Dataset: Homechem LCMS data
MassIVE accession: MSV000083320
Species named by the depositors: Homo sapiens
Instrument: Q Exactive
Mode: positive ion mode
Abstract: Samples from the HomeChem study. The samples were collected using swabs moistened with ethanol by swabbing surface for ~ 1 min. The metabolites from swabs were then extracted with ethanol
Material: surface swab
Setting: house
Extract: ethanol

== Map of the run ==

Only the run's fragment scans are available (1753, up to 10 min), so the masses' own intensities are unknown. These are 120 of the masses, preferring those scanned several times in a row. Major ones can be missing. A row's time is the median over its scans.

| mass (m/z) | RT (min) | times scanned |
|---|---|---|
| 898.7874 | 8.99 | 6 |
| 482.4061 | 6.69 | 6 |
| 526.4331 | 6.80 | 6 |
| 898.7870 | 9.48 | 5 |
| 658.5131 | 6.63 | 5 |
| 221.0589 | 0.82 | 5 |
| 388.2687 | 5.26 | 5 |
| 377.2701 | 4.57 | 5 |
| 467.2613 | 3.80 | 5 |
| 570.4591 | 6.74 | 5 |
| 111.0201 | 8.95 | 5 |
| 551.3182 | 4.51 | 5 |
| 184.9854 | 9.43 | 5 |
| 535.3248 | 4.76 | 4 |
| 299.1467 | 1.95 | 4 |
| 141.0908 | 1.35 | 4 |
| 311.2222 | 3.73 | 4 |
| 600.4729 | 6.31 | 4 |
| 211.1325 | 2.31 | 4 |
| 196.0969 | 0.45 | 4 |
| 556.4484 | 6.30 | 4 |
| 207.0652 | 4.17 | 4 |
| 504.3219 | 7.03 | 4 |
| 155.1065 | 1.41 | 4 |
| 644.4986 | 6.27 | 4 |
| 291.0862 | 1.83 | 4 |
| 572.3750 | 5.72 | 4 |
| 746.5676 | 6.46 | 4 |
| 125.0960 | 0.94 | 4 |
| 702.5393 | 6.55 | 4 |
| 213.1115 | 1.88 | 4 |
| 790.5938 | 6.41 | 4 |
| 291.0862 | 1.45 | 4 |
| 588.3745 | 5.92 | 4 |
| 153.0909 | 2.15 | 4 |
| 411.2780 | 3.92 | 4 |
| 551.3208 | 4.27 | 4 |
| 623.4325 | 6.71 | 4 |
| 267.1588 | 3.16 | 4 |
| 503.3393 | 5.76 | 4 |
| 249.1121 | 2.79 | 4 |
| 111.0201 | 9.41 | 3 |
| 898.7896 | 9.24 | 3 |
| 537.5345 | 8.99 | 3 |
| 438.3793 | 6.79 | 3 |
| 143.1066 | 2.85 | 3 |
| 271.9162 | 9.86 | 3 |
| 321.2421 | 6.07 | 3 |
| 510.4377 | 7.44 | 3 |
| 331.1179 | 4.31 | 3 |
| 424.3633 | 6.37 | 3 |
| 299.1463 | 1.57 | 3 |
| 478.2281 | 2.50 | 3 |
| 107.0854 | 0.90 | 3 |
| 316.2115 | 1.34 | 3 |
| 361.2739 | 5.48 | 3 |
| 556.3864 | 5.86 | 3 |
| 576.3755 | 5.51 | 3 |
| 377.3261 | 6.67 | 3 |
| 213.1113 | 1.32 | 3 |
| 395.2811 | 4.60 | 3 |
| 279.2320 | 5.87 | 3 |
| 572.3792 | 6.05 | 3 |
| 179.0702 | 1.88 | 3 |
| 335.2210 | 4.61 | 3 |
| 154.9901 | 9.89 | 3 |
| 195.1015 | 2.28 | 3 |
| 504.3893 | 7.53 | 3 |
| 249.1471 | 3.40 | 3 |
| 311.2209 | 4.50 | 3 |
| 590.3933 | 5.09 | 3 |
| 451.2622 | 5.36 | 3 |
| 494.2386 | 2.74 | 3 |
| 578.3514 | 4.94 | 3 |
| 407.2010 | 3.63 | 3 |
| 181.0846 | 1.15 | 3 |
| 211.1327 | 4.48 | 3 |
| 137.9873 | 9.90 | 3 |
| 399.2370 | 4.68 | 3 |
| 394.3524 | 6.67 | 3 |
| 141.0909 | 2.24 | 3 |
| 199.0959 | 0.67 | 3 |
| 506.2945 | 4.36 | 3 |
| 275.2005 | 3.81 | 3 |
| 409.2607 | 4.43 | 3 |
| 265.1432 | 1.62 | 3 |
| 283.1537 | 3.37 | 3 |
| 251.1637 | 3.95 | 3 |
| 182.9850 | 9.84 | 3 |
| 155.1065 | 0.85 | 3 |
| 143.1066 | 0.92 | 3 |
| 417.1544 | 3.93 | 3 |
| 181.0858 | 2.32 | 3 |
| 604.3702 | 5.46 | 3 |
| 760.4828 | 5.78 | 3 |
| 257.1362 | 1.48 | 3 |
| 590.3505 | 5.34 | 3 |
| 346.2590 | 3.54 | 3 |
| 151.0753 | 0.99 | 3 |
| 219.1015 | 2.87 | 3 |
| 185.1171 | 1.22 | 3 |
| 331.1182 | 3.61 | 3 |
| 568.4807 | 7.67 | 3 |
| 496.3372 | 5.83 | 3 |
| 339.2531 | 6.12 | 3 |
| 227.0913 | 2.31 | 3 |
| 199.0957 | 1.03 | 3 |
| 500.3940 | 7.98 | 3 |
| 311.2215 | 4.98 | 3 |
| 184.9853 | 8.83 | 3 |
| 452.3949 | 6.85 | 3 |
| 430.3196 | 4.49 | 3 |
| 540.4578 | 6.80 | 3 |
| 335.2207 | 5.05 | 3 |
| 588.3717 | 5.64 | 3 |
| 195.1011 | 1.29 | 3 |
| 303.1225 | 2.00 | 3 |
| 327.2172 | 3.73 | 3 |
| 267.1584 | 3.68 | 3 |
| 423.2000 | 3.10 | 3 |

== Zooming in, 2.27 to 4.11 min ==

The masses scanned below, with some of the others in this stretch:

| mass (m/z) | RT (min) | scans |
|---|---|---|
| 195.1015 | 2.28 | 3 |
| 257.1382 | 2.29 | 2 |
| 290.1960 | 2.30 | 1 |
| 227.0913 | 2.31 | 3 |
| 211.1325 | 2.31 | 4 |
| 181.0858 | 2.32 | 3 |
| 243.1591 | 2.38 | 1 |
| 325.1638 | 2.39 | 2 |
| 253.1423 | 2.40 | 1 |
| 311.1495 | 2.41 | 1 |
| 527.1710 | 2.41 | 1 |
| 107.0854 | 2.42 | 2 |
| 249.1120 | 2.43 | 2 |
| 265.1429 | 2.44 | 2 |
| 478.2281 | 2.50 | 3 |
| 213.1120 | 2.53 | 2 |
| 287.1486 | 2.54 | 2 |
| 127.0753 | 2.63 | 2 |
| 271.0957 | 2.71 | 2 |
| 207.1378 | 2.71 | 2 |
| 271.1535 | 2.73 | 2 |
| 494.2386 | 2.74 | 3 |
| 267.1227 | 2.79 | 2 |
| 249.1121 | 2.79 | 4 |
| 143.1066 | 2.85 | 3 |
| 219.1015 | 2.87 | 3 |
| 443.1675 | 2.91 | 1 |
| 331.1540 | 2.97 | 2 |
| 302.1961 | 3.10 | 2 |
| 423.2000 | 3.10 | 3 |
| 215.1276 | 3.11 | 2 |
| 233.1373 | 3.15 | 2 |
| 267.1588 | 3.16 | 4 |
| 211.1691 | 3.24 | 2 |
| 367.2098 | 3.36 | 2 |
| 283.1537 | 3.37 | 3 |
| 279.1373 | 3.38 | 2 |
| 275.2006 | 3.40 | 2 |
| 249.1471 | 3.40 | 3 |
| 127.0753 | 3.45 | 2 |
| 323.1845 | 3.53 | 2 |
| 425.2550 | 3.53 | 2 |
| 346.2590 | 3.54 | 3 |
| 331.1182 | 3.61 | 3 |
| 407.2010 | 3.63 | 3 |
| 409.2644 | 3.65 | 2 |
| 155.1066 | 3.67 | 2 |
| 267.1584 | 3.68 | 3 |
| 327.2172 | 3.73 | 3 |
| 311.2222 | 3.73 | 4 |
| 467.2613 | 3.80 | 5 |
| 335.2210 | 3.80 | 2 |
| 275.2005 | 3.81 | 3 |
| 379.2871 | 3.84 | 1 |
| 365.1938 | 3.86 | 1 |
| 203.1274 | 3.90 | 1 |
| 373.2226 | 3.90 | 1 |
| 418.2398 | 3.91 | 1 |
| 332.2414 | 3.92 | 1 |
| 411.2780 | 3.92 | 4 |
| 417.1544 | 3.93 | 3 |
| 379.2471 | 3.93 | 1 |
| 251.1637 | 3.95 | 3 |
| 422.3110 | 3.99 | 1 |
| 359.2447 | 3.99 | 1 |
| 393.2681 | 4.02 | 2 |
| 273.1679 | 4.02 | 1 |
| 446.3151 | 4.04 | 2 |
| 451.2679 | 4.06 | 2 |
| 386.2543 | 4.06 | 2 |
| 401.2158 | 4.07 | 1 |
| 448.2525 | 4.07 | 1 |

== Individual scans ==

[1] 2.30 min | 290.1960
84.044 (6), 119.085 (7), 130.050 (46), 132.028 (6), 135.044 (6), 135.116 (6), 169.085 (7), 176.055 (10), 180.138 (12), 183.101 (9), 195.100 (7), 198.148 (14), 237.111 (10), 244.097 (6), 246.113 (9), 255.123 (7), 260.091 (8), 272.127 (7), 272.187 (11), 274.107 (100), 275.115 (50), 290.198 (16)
Ion formula probably C14H28NO5+. This scan alone may not settle the call.

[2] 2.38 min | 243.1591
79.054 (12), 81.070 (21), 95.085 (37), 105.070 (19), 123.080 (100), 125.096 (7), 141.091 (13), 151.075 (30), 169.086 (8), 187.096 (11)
Ion C13H23O4+, likely [M+H]+ of C13H22O4; structure open. Estimated probability 0.88.
Annotated peaks:
  m/z 187.096 C9H15O4+ loss of C4H8
  m/z 169.086 C9H13O3+ loss of C4H10O
  m/z 141.091 C8H13O2+ loss of C5H10O2
  m/z 105.070 C8H9+
  m/z 95.085 C7H11+ loss of C6H12O4
  m/z 81.070 C6H9+ loss of C7H14O4
  m/z 79.054 C6H7+ loss of C7H16O4

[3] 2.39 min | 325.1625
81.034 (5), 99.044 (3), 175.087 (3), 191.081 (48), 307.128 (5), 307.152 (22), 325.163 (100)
Reads as metal adduct ion. Estimated probability 0.65.

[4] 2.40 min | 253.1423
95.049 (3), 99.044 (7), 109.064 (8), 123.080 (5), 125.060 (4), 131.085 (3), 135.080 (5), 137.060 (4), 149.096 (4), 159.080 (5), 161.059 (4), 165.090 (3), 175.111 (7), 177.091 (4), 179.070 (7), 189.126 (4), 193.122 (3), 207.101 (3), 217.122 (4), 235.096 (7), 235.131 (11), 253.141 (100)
Losses from the precursor: H2O to 235.131, 2 H2O to 217.122, C2H6O to 207.101, CH2O2 + H2O to 189.126. Small ions: 149.096 C10H13O+, 131.085 C10H11+, 125.060 C7H9O2+, 109.064 C7H9O+, 99.044 C5H7O2+, 95.049 C6H7O+. No confident formula. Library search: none.

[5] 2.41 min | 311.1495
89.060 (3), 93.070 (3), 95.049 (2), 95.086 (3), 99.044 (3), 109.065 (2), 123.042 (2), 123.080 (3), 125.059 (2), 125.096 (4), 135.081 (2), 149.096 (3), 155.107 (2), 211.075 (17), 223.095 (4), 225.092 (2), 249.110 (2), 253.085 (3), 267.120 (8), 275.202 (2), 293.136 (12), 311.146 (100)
Losses from the precursor: C6H10O5 to 149.096. Small ions: 155.107 C9H15O2+, 149.096 C10H13O+, 125.059 C7H9O2+, 109.065 C7H9O+, 99.044 C5H7O2+, 95.086 C7H11+, 95.049 C6H7O+, 93.070 C7H9+, 89.060 C4H9O2+. No confident formula. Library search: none.

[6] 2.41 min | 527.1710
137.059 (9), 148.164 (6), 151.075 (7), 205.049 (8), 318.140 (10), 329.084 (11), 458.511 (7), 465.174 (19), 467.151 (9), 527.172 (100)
Ion formula probably C22H32NaO13+. This scan alone may not settle the call. Estimated probability 0.80.
Annotated peaks:
  m/z 527.172 C22H32NaO13+ (precursor)
  m/z 467.151 C20H28NaO11+ loss of C2H4O2
  m/z 465.174 C21H30NaO10+ loss of CH2O3
  m/z 329.084 C12H18NaO9+ loss of C10H14O4
  m/z 205.049 C11H9O4+
  m/z 151.075 C9H11O2+
  m/z 137.059 C8H9O2+

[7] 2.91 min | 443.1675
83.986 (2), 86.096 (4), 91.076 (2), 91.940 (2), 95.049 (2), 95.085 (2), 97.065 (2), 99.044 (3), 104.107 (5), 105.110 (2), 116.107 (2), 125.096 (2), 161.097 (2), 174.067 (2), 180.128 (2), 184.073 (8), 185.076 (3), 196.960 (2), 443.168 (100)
Small ions: 116.107 C6H14NO+, 104.107 C5H14NO+, 99.044 C5H7O2+, 97.065 C6H9O+, 95.085 C7H11+, 86.096 C5H12N+. No confident formula. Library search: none.

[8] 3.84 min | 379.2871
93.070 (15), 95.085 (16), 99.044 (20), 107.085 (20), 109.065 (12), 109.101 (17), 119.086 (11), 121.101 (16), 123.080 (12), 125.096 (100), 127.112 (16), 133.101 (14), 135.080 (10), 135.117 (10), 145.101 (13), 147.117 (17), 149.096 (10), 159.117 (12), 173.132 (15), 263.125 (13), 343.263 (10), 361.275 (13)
Candidate ion formulas, none certain: C20H43O4S+, score 0.89. If right, neutral C20H42O4S, [M+H]+. If C20H43O4S+: assigned product ions: 173.132 C13H17+, 159.117 C12H15+, 149.096 C10H13O+, 147.117 C11H15+, 145.101 C11H13+, 135.117 C10H15+, 127.112 C8H15O+, 119.086 C9H11+, 109.101 C8H13+, 109.065 C7H9O+, 107.085 C8H11+, 99.044 C5H7O2+, 95.085 C7H11+, 93.070 C7H9+. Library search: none.

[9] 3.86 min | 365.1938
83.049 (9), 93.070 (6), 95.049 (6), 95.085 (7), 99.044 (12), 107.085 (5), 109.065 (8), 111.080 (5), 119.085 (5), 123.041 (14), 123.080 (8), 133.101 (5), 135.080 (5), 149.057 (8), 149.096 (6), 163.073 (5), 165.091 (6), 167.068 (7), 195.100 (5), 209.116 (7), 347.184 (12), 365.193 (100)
Ion formula probably C18H30NaO6+. This scan alone may not settle the call. Estimated probability 0.84.
Annotated peaks:
  m/z 365.193 C18H30NaO6+ (precursor)
  m/z 347.184 C18H28NaO5+ loss of H2O
  m/z 209.116 C10H18NaO3+ loss of C8H12O3
  m/z 167.068 C7H12NaO3+ loss of C11H18O3
  m/z 165.091 C10H13O2+
  m/z 163.073 C8H12NaO2+
  m/z 149.096 C10H13O+
  m/z 149.057 C7H10NaO2+
  m/z 123.041 C5H8NaO2+
  m/z 119.085 C9H11+
  m/z 111.080 C7H11O+
  m/z 109.065 C7H9O+
  m/z 107.085 C8H11+
  m/z 99.044 C5H7O2+
  m/z 95.085 C7H11+
  m/z 95.049 C6H7O+
  m/z 93.070 C7H9+
  m/z 83.049 C5H7O+

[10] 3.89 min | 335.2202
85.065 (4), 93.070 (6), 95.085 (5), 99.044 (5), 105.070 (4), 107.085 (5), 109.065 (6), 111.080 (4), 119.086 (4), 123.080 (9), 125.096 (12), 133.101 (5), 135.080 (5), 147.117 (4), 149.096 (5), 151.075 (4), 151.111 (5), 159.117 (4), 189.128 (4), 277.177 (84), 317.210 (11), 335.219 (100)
Ion formula probably C20H31O4+. This scan alone may not settle the call.

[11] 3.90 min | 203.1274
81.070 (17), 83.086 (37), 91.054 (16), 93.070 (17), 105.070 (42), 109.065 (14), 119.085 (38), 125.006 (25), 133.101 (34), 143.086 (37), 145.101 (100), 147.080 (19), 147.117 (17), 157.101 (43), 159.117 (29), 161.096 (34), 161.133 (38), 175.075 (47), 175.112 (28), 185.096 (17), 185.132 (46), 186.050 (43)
Ion formula probably C10H19O4+. This scan alone may not settle the call.

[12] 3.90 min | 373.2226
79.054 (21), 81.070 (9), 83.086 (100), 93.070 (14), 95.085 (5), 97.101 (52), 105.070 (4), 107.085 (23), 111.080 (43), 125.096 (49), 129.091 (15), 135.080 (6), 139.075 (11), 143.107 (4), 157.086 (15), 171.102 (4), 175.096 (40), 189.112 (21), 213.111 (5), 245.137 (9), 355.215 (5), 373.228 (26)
Ion formula probably C19H33O7+. This scan alone may not settle the call. Estimated probability 0.85.
Annotated peaks:
  m/z 189.112 C9H17O4+ loss of C10H16O3
  m/z 175.096 C8H15O4+ loss of C11H18O3
  m/z 171.102 C9H15O3+
  m/z 157.086 C8H13O3+
  m/z 143.107 C8H15O2+
  m/z 139.075 C8H11O2+
  m/z 129.091 C7H13O2+
  m/z 111.080 C7H11O+
  m/z 107.085 C8H11+
  m/z 105.070 C8H9+
  m/z 97.101 C7H13+
  m/z 95.085 C7H11+
  m/z 93.070 C7H9+
  m/z 83.086 C6H11+
  m/z 81.070 C6H9+
  m/z 79.054 C6H7+

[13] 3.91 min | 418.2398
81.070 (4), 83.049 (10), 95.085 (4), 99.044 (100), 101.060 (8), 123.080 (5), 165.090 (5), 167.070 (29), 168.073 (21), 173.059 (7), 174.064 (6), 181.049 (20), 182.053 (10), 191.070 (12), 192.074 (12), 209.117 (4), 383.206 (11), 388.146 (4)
Small ions: 101.060 C5H9O2+, 99.044 C5H7O2+, 83.049 C5H7O+. No confident formula. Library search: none.

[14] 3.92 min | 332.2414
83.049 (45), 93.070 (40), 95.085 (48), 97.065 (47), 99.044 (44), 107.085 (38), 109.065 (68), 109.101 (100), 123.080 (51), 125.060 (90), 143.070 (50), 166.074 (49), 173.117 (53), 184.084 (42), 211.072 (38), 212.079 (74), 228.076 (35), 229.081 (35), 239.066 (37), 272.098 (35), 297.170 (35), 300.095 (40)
Ion C17H34NO5+, likely [M+NH4]+ of C17H30O5; structure open. Estimated probability 0.79.
Annotated peaks:
  m/z 173.117 C9H17O3+ loss of C8H17NO2
  m/z 143.070 C7H11O3+ loss of C10H23NO2
  m/z 125.060 C7H9O2+
  m/z 109.101 C8H13+
  m/z 109.065 C7H9O+
  m/z 107.085 C8H11+
  m/z 99.044 C5H7O2+
  m/z 97.065 C6H9O+
  m/z 95.085 C7H11+
  m/z 93.070 C7H9+
  m/z 83.049 C5H7O+

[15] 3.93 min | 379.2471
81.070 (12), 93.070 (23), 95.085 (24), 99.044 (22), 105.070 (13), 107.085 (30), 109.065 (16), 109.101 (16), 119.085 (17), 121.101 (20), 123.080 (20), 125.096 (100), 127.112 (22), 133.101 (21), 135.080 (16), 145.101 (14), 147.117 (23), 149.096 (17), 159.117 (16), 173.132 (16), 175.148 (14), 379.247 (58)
Ion C22H35O5+, likely [M+H]+ of C22H34O5; structure open. Estimated probability 0.80.
Annotated peaks:
  m/z 379.247 C22H35O5+ (precursor)
  m/z 175.148 C13H19+
  m/z 173.132 C13H17+
  m/z 159.117 C12H15+
  m/z 149.096 C10H13O+
  m/z 147.117 C11H15+
  m/z 145.101 C11H13+
  m/z 127.112 C8H15O+
  m/z 119.085 C9H11+
  m/z 109.101 C8H13+
  m/z 109.065 C7H9O+
  m/z 107.085 C8H11+
  m/z 105.070 C8H9+
  m/z 99.044 C5H7O2+
  m/z 95.085 C7H11+
  m/z 93.070 C7H9+
  m/z 81.070 C6H9+

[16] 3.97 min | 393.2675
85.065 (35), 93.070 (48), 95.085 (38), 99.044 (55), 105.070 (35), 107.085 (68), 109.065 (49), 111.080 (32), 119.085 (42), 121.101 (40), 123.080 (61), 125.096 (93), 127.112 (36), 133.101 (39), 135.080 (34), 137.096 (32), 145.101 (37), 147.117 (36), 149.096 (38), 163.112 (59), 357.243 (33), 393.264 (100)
Candidate ion formulas, none certain: C20H41O5S+, score 0.85. If right, neutral C20H40O5S, [M+H]+. If C20H41O5S+: assigned ions: 163.112 C11H15O+, 149.096 C10H13O+, 147.117 C11H15+, 145.101 C11H13+, 137.096 C9H13O+, 127.112 C8H15O+, 119.085 C9H11+, 111.080 C7H11O+, 109.065 C7H9O+, 107.085 C8H11+, 105.070 C8H9+, 99.044 C5H7O2+, 95.085 C7H11+, 93.070 C7H9+, 85.065 C5H9O+. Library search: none.

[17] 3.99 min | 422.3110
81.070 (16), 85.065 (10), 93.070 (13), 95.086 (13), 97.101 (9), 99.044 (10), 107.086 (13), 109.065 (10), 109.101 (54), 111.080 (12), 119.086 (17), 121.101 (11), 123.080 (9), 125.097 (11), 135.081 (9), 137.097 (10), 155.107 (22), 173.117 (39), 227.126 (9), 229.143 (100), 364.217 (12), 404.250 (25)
Ion formula probably C21H44NO7+. Estimated probability 0.59.
Annotated peaks:
  m/z 229.143 C12H21O4+
  m/z 173.117 C9H17O3+
  m/z 155.107 C9H15O2+
  m/z 137.097 C9H13O+
  m/z 119.086 C9H11+
  m/z 111.080 C7H11O+
  m/z 109.101 C8H13+
  m/z 109.065 C7H9O+
  m/z 107.086 C8H11+
  m/z 99.044 C5H7O2+
  m/z 97.101 C7H13+
  m/z 95.086 C7H11+
  m/z 93.070 C7H9+
  m/z 85.065 C5H9O+
  m/z 81.070 C6H9+

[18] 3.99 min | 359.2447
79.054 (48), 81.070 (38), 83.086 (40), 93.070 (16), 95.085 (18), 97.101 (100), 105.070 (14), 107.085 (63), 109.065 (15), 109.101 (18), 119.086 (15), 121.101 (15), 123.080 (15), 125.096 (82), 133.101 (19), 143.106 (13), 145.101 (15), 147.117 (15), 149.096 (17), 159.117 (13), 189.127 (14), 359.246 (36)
Small ions: 159.117 C12H15+, 149.096 C10H13O+, 147.117 C11H15+, 145.101 C11H13+, 143.106 C8H15O2+, 119.086 C9H11+, 109.101 C8H13+, 109.065 C7H9O+, 107.085 C8H11+, 105.070 C8H9+, 97.101 C7H13+, 95.085 C7H11+, 93.070 C7H9+, 83.086 C6H11+, 81.070 C6H9+, 79.054 C6H7+. Candidate ion formulas, none certain: C20H31N4O2+, score 0.12. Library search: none.

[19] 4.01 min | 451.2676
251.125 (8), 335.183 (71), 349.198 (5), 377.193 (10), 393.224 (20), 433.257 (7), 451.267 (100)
Losses from the precursor: H2O to 433.257. Candidate ion formulas, none certain: C23H40NaO7+, score 0.41. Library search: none.

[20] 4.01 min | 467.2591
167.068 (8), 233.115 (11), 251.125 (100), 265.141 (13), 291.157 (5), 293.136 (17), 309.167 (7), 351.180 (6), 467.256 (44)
Ion formula probably C23H40NaO8+. This scan alone may not settle the call. Estimated probability 0.63.
Annotated peaks:
  m/z 467.256 C23H40NaO8+ (precursor)
  m/z 309.167 C15H26NaO5+ loss of C8H14O3
  m/z 293.136 C14H22NaO5+ loss of C9H18O3
  m/z 291.157 C15H24NaO4+ loss of C8H16O4
  m/z 265.141 C13H22NaO4+
  m/z 251.125 C12H20NaO4+
  m/z 233.115 C12H18NaO3+
  m/z 167.068 C7H12NaO3+

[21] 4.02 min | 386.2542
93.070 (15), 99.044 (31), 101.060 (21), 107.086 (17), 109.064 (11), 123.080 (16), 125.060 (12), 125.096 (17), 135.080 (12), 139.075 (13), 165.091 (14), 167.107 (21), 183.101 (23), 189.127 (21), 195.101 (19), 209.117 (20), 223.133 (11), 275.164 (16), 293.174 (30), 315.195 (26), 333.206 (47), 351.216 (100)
Ion formula probably C20H36NO6+. Estimated probability 0.85.
Annotated peaks:
  m/z 351.216 C20H31O5+ loss of H2O + NH3
  m/z 333.206 C20H29O4+ loss of 2 H2O + NH3
  m/z 315.195 C20H27O3+
  m/z 293.174 C17H25O4+
  m/z 275.164 C17H23O3+
  m/z 223.133 C13H19O3+ loss of C7H17NO3
  m/z 209.117 C12H17O3+ loss of C8H19NO3
  m/z 195.101 C11H15O3+ loss of C9H21NO3
  m/z 189.127 C13H17O+
  m/z 183.101 C10H15O3+
  m/z 167.107 C10H15O2+
  m/z 165.091 C10H13O2+
  m/z 139.075 C8H11O2+
  m/z 125.060 C7H9O2+
  m/z 109.064 C7H9O+
  m/z 107.086 C8H11+
  m/z 101.060 C5H9O2+
  m/z 99.044 C5H7O2+
  m/z 93.070 C7H9+

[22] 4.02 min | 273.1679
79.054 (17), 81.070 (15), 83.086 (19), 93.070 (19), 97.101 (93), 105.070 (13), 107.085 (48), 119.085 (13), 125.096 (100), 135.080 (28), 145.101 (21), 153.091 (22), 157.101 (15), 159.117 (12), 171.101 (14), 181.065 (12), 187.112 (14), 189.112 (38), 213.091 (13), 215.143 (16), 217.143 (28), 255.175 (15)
Ion formula probably C14H25O5+. Estimated probability 0.64.
Annotated peaks:
  m/z 217.143 C11H21O4+ loss of C3H4O
  m/z 189.112 C9H17O4+ loss of C5H8O
  m/z 187.112 C13H15O+
  m/z 171.101 C9H15O3+ loss of C5H10O2
  m/z 159.117 C12H15+
  m/z 157.101 C12H13+
  m/z 153.091 C9H13O2+ loss of C5H12O3
  m/z 145.101 C11H13+
  m/z 119.085 C9H11+
  m/z 107.085 C8H11+ loss of C6H14O5
  m/z 105.070 C8H9+
  m/z 97.101 C7H13+ loss of C7H12O5
  m/z 93.070 C7H9+ loss of C7H16O5
  m/z 83.086 C6H11+ loss of C8H14O5
  m/z 81.070 C6H9+ loss of C8H16O5
  m/z 79.054 C6H7+ loss of C8H18O5

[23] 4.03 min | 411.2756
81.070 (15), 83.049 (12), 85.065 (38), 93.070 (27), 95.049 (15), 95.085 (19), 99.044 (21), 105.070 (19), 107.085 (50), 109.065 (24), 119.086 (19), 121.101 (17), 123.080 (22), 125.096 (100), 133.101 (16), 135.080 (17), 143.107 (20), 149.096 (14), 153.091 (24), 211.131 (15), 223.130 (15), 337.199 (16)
Ion formula probably C23H39O6+. Another ion of the same compound would help confirm this. Estimated probability 0.76.
Annotated peaks:
  m/z 153.091 C9H13O2+
  m/z 149.096 C10H13O+
  m/z 143.107 C8H15O2+
  m/z 119.086 C9H11+
  m/z 109.065 C7H9O+
  m/z 107.085 C8H11+
  m/z 105.070 C8H9+
  m/z 99.044 C5H7O2+
  m/z 95.085 C7H11+
  m/z 95.049 C6H7O+
  m/z 93.070 C7H9+
  m/z 85.065 C5H9O+
  m/z 83.049 C5H7O+
  m/z 81.070 C6H9+

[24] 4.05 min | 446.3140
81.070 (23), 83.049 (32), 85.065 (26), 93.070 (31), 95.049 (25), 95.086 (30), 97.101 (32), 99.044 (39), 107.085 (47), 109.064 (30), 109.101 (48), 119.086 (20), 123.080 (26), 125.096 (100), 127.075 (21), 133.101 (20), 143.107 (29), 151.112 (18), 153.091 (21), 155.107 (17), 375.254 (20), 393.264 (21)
Small ions: 155.107 C9H15O2+, 151.112 C10H15O+, 143.107 C8H15O2+, 127.075 C7H11O2+, 119.086 C9H11+, 109.101 C8H13+, 109.064 C7H9O+, 107.085 C8H11+, 99.044 C5H7O2+, 97.101 C7H13+, 95.086 C7H11+, 95.049 C6H7O+, 93.070 C7H9+, 85.065 C5H9O+, 83.049 C5H7O+, 81.070 C6H9+. No confident formula. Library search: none.

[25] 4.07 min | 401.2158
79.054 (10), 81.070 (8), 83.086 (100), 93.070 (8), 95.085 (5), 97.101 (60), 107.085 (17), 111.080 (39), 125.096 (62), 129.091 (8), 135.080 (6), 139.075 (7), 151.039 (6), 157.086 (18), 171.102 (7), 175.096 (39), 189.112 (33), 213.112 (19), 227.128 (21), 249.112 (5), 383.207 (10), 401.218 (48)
Ion formula probably C20H33O8+. Estimated probability 0.70.
Annotated peaks:
  m/z 401.218 C20H33O8+ (precursor)
  m/z 383.207 C20H31O7+ loss of H2O
  m/z 227.128 C12H19O4+ loss of C8H14O4
  m/z 213.112 C11H17O4+ loss of C9H16O4
  m/z 189.112 C9H17O4+
  m/z 175.096 C8H15O4+
  m/z 171.102 C9H15O3+
  m/z 157.086 C8H13O3+
  m/z 151.039 C8H7O3+
  m/z 139.075 C8H11O2+
  m/z 129.091 C7H13O2+
  m/z 111.080 C7H11O+
  m/z 107.085 C8H11+
  m/z 97.101 C7H13+
  m/z 95.085 C7H11+
  m/z 93.070 C7H9+
  m/z 83.086 C6H11+
  m/z 81.070 C6H9+
  m/z 79.054 C6H7+

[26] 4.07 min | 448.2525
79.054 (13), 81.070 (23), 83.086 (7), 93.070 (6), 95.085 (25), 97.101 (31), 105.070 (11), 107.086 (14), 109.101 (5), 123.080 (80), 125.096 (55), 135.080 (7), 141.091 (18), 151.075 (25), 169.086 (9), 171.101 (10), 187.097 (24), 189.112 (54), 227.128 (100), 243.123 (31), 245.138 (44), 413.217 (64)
Ion formula probably C21H38NO9+.
Annotated peaks:
  m/z 413.217 C21H33O8+ loss of H2O + NH3
  m/z 245.138 C12H21O5+
  m/z 243.123 C12H19O5+
  m/z 227.128 C12H19O4+
  m/z 189.112 C9H17O4+
  m/z 187.097 C9H15O4+
  m/z 171.101 C9H15O3+
  m/z 169.086 C9H13O3+
  m/z 151.075 C9H11O2+
  m/z 141.091 C8H13O2+
  m/z 109.101 C8H13+
  m/z 107.086 C8H11+
  m/z 105.070 C8H9+
  m/z 97.101 C7H13+
  m/z 95.085 C7H11+
  m/z 93.070 C7H9+
  m/z 83.086 C6H11+
  m/z 81.070 C6H9+
  m/z 79.054 C6H7+

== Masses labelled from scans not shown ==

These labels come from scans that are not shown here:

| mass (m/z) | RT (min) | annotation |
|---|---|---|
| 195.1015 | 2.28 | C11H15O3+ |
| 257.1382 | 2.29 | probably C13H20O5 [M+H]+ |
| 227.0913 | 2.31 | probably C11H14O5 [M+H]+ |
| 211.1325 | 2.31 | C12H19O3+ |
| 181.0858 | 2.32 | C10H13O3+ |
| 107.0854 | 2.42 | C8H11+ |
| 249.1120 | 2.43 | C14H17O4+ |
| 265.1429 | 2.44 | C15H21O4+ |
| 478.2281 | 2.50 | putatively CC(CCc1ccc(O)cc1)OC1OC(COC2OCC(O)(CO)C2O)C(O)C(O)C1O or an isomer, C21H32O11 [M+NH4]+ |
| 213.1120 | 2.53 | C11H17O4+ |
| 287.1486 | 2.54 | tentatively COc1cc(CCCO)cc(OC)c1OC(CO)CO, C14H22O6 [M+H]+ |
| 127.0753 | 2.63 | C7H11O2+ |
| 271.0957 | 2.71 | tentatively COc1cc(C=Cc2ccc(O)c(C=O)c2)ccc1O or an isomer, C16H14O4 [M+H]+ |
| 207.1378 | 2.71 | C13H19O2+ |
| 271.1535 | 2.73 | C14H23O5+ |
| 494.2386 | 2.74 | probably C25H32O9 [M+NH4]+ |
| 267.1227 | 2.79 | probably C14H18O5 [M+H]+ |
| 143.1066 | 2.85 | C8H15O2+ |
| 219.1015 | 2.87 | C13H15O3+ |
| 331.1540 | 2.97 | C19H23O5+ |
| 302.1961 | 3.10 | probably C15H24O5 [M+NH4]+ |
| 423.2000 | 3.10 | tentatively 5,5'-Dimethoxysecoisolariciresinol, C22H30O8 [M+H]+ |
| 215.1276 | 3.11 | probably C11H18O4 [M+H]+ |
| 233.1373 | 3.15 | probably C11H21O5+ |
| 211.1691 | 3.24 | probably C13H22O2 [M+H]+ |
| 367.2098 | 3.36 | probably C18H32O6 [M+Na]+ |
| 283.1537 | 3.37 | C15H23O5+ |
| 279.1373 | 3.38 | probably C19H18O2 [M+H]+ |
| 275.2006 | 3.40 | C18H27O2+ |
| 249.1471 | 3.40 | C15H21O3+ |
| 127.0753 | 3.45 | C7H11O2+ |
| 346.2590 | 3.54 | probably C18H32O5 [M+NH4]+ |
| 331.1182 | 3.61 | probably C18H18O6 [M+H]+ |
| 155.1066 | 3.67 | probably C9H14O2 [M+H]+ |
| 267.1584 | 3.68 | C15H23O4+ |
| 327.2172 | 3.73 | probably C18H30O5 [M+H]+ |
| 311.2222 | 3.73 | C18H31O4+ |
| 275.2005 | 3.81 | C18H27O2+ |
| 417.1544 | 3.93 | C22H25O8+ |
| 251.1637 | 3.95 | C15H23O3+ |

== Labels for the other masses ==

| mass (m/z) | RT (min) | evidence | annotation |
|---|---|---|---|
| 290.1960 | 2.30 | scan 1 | tentatively C14H28NO5+ |
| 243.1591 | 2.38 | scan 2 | probably C13H22O4 [M+H]+ |
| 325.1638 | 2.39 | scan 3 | probably a metal adduct ion |
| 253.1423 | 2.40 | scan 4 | unknown |
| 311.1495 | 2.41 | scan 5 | unknown |
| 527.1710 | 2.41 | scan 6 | tentatively C22H32NaO13+ |
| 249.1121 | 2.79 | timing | probably [M+H-H2O]+ of the molecule that gives 267.1227 (C14H18O5) |
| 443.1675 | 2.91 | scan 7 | unknown |
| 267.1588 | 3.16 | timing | probably [M+H-H2O]+ of the molecule that gives 302.1961 (C15H24O5) |
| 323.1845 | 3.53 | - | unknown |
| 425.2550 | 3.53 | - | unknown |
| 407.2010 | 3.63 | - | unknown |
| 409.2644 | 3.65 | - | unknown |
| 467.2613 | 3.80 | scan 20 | tentatively C23H40NaO8+ |
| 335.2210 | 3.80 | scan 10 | tentatively C20H31O4+ |
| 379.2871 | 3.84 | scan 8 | unknown |
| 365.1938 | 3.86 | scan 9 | tentatively C18H30NaO6+ |
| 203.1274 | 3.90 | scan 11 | tentatively C10H19O4+ |
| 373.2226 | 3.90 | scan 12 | tentatively C19H33O7+ |
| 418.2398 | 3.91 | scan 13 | unknown |
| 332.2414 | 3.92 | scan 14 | probably C17H30O5 [M+NH4]+ |
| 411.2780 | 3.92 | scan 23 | tentatively C23H39O6+ |
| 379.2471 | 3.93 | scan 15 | probably C22H34O5 [M+H]+ |
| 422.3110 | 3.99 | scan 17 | tentatively C21H44NO7+ |
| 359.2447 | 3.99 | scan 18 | unknown |
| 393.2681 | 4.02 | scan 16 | unknown |
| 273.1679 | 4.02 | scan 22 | tentatively C14H25O5+ |
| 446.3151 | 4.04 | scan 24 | unknown |
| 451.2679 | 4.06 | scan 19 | unknown |
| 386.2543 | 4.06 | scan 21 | tentatively C20H36NO6+ |
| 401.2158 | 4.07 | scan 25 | tentatively C20H33O8+ |
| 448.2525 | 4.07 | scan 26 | tentatively C21H38NO9+ |

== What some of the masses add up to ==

- At 2.79 min, 2 masses probably come from one molecule, C14H18O5: 267.1227 [M+H]+ and 249.1121 [M+H-H2O]+.
- At 3.10 min, 2 masses probably come from one molecule, C15H24O5: 302.1961 [M+NH4]+ and 267.1588 [M+H-H2O]+.